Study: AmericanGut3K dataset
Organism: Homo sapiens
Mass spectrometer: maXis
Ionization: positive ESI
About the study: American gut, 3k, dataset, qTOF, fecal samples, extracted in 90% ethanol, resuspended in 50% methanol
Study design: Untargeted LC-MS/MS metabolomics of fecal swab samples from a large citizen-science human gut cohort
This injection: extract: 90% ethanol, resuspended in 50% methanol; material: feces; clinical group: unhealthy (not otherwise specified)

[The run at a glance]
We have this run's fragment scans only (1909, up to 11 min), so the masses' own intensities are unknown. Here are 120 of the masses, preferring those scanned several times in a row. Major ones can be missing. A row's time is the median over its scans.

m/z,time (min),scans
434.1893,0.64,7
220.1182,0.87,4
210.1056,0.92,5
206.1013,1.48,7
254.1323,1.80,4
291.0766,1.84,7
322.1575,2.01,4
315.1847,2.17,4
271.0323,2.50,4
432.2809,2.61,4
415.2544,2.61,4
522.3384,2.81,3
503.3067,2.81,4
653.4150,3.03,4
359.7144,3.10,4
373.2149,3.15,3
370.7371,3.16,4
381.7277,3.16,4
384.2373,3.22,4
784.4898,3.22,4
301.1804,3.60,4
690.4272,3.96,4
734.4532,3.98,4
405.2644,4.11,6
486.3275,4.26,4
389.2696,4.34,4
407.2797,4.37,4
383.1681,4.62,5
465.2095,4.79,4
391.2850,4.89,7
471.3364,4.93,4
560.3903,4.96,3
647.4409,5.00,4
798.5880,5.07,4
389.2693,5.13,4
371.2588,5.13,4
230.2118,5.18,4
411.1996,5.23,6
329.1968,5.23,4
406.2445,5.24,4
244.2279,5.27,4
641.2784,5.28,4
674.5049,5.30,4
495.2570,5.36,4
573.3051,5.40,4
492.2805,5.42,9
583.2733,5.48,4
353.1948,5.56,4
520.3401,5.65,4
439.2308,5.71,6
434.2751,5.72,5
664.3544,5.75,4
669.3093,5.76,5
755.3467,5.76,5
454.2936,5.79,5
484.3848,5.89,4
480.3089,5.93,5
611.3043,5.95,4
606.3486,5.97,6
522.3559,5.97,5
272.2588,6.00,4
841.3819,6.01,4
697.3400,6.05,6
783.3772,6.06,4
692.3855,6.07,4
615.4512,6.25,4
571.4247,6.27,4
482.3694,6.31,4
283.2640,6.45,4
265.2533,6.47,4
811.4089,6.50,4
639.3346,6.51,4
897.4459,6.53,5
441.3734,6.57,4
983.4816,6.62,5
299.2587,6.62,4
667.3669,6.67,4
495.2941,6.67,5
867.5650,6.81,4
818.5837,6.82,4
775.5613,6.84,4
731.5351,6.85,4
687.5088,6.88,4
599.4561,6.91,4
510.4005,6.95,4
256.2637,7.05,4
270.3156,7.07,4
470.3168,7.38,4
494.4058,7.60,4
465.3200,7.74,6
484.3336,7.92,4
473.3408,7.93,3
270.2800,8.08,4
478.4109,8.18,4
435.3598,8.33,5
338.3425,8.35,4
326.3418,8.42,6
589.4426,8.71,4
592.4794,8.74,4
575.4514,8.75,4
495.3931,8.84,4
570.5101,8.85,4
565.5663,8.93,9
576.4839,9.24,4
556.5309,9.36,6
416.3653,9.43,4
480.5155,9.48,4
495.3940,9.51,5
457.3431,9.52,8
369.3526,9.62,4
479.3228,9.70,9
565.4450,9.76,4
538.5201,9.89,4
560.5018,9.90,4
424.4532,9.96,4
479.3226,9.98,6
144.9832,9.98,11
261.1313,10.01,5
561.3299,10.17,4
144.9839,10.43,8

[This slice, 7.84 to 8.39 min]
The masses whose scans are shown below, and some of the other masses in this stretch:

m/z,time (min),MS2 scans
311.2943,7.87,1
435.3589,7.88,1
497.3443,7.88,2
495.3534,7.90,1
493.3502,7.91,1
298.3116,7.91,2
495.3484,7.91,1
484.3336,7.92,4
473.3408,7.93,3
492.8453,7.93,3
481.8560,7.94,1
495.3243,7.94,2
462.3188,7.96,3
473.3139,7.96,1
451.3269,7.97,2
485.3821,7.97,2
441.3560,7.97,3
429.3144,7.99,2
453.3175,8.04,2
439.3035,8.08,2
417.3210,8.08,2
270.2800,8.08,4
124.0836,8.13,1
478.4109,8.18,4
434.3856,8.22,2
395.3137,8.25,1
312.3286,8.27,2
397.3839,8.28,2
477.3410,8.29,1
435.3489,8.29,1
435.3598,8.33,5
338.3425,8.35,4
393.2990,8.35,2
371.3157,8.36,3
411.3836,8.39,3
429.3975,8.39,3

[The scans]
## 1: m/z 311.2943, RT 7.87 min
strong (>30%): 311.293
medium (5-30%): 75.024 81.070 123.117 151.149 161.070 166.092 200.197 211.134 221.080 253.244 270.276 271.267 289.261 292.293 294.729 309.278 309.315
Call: Best ion formula, uncertain: C20H39O2+.

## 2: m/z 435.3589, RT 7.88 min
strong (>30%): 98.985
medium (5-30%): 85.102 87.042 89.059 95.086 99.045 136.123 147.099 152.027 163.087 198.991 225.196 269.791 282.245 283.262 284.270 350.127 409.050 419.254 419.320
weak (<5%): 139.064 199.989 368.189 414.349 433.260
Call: Likely formula C24H51O4P ([M+H]+, ion C24H52O4P+). Likely class: Organic phosphoric acids and derivatives.
Peak formulas, by exact mass:
98.985 = H4O4P+
95.086 = C7H11+
Chance of each structure for C24H51O4P [M+H]+:
0.35 Tris(2-ethylhexyl)phosphate, CCCCC(CC)COP(=O)(OCC(CC)CCCC)OCC(CC)CCCC
0.06 didodecyl hydrogen phosphate, CCCCCCCCCCCCOP(=O)(O)OCCCCCCCCCCCC
0.05 trioctyl phosphate, CCCCCCCCOP(=O)(OCCCCCCCC)OCCCCCCCC
0.03 tetracosyl dihydrogen phosphate, CCCCCCCCCCCCCCCCCCCCCCCCOP(=O)(O)O
0.51 none of these

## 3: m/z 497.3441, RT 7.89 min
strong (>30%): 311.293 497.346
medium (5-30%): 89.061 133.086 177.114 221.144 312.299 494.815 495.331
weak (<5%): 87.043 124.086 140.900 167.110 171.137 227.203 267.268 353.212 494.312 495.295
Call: Best ion formula, uncertain: C26H50NaO7+.
Peak formulas, by exact mass:
497.346 = precursor
311.293 = C20H39O2+
171.137 = C10H19O2+
87.043 = C4H7O2+

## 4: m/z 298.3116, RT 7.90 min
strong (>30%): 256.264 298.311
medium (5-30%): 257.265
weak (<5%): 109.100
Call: Likely formula C19H39NO ([M+H]+, ion C19H40NO+). This scan alone may not settle the call.
Peak formulas, by exact mass:
298.311 = precursor
256.264 = C16H34NO+

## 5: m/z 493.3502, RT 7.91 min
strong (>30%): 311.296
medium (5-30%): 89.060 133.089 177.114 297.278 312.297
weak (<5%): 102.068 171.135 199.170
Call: Best ion formula, uncertain: C27H50NaO6+. This scan alone may not settle the call.

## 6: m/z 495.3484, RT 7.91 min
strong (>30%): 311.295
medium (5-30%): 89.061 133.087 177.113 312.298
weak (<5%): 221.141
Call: Best ion formula, uncertain: C32H47O4+. This scan alone may not settle the call.
Peak formulas, by exact mass:
311.295 = C20H39O2+

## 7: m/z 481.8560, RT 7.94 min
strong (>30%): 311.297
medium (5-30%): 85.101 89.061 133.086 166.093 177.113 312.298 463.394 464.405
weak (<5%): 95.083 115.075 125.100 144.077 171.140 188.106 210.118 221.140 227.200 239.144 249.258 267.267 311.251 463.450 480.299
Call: Low-mass fragments fit 85.101 C6H13+. No confident formula. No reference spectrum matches.

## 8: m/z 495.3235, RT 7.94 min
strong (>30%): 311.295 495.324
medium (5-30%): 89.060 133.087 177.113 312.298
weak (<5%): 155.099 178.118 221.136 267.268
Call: Low-mass fragments fit 89.060 C4H9O2+. Commonly read as 89.060 (polyethylene glycol unit), though other structures fit. No confident formula. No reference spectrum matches.

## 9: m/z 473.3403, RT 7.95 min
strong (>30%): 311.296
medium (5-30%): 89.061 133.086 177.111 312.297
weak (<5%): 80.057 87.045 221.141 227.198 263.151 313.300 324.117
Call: Best ion formula, uncertain: C28H45N2O4+. This scan alone may not settle the call.
Peak formulas, by exact mass:
311.296 = C20H39O2+

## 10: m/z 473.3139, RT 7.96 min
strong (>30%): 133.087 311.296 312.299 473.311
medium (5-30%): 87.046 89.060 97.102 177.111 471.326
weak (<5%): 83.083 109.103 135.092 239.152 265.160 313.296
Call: Best ion formula, uncertain: C25H45O8+. This scan alone may not settle the call.

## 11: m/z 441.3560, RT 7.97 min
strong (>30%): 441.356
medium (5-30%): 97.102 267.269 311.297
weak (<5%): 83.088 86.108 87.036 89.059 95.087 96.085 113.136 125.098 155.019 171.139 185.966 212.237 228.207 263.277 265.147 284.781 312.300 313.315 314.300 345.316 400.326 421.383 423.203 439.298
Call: Best ion formula, uncertain: C26H49O5+. This scan alone may not settle the call.

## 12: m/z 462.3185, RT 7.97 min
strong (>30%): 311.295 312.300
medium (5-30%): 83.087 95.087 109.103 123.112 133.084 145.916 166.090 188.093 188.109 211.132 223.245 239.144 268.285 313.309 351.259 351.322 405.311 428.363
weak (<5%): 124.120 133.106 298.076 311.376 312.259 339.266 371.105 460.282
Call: Best ion formula, uncertain: C27H44NO5+. This scan alone may not settle the call.
Peak formulas, by exact mass:
339.266 = C24H35O+
311.295 = C20H39O2+
211.132 = C12H19O3+
Chance of each structure for C27H40O5 [M+NH4]+:
0.11 CC1COC2(OC3CC4C5CCC6CC(O)CCC6(C)C5CC(=O)C4(C)C3C2C)C(=O)C1
0.09 CC1CCC2(OC1)OC1CC3C4CCC5CC(O)CCC5(C)C4C(=O)C(=O)C3(C)C1C2C
0.05 Nummularogenin, CC1CCC2(OC1)OC1CC3C4CCC5CC(O)C(=O)CC5(C)C4CC(=O)C3(C)C1C2C
0.04 CC1COC2(OC3CC4C5CC(=O)C6CC(O)CCC6(C)C5CCC4(C)C3C2C)C(=O)C1
0.71 none of these

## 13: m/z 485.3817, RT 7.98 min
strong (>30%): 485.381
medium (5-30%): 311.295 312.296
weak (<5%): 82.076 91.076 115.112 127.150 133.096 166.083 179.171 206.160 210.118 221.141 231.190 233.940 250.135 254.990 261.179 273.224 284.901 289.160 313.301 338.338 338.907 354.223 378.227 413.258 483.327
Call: Best ion formula, uncertain: C28H53O6+. This scan alone may not settle the call.

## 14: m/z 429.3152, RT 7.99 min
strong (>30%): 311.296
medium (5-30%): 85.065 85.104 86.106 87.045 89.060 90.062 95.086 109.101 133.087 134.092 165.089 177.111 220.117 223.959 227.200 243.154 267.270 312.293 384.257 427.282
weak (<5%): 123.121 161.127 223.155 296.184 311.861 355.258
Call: Low-mass fragments fit 109.101 C8H13+, 95.086 C7H11+, 89.060 C4H9O2+, 85.065 C5H9O+. Commonly read as 89.060 (polyethylene glycol unit), though other structures fit. No confident formula. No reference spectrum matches.

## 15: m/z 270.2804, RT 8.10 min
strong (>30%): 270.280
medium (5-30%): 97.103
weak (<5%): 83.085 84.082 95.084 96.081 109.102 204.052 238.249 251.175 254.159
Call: Ion formula C17H36NO+; adduct and structure open. This scan alone may not settle the call.

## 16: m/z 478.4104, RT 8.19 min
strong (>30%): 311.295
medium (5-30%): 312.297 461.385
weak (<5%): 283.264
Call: Ion formula C26H56NO6+; adduct and structure open. Much of the strong signal is not assigned to this ion.

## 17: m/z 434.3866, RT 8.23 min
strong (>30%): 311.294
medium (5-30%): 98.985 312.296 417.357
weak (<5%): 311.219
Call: Ion formula C24H52NO5+; adduct and structure open. Much of the strong signal is not assigned to this ion.

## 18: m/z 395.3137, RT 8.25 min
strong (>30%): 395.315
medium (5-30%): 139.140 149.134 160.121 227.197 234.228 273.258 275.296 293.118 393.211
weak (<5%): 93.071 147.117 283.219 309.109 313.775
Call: Best ion formula, uncertain: C24H43O4+. This scan alone may not settle the call.

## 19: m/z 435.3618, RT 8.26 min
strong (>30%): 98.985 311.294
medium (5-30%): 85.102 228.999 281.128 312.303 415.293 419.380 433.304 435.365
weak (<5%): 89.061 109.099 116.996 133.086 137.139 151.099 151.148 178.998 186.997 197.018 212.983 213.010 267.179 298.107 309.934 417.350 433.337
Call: Best ion formula, uncertain: C24H52O4P+.

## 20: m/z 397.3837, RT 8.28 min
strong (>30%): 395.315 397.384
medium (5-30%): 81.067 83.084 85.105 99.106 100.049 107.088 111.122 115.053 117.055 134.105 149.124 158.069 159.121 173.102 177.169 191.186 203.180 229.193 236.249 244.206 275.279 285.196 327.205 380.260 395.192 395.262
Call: Best ion formula, uncertain: C29H49+. This scan alone may not settle the call. Much of the strong signal is not assigned to this ion.

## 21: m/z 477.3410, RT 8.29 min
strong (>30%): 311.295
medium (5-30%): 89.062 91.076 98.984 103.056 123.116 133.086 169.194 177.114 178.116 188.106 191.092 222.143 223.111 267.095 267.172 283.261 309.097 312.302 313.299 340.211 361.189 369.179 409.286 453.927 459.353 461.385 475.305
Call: Best ion formula, uncertain: C25H49O8+. This scan alone may not settle the call.
Peak formulas, by exact mass:
311.295 = C20H39O2+
283.261 = C18H35O2+
223.111 = C16H15O+
191.092 = C8H15O5+
169.194 = C12H25+
123.116 = C9H15+

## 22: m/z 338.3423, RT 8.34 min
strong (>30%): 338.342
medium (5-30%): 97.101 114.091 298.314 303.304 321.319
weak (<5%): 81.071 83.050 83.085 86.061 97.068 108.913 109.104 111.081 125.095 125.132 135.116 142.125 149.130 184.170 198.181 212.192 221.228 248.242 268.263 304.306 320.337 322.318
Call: Ion formula C22H44NO+; adduct and structure open.

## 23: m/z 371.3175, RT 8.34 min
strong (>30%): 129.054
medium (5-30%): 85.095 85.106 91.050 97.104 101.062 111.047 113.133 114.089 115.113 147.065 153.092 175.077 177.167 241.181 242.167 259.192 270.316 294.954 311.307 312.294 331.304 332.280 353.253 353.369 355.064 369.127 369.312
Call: Best ion formula, uncertain: C22H43O4+.
Peak formulas, by exact mass:
241.181 = C14H25O3+
147.065 = C6H11O4+
129.054 = C6H9O3+

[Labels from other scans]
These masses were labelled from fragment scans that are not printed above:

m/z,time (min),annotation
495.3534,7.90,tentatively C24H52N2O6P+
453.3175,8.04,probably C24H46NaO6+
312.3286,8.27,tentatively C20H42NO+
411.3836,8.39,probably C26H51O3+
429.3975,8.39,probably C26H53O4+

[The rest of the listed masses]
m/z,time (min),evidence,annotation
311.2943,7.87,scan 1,tentatively C20H39O2+
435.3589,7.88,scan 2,probably C24H51O4P [M+H]+
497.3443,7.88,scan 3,tentatively C26H50NaO7+
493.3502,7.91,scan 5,tentatively C27H50NaO6+
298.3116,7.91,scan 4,probably C19H39NO [M+H]+
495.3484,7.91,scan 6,tentatively C32H47O4+
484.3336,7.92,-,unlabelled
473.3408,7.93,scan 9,tentatively C28H45N2O4+
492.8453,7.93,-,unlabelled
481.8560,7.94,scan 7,unlabelled
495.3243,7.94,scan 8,unlabelled
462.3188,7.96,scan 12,tentatively C27H44NO5+
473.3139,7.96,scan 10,tentatively C25H45O8+
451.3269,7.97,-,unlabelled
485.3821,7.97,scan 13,tentatively C28H53O6+
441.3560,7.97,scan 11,tentatively C26H49O5+
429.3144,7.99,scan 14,unlabelled
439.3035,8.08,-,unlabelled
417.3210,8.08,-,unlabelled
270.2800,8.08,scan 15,probably C17H36NO+
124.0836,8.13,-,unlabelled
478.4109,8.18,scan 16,probably C26H56NO6+ (the spectrum may be mixed)
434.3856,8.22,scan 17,probably C24H52NO5+ (the spectrum may be mixed)
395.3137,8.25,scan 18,tentatively C24H43O4+
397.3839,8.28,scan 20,tentatively C29H49+ (the spectrum may be mixed)
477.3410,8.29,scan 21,tentatively C25H49O8+
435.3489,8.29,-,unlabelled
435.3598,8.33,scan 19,tentatively C24H52O4P+
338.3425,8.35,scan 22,probably C22H44NO+
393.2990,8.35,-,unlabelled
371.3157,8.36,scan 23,tentatively C22H43O4+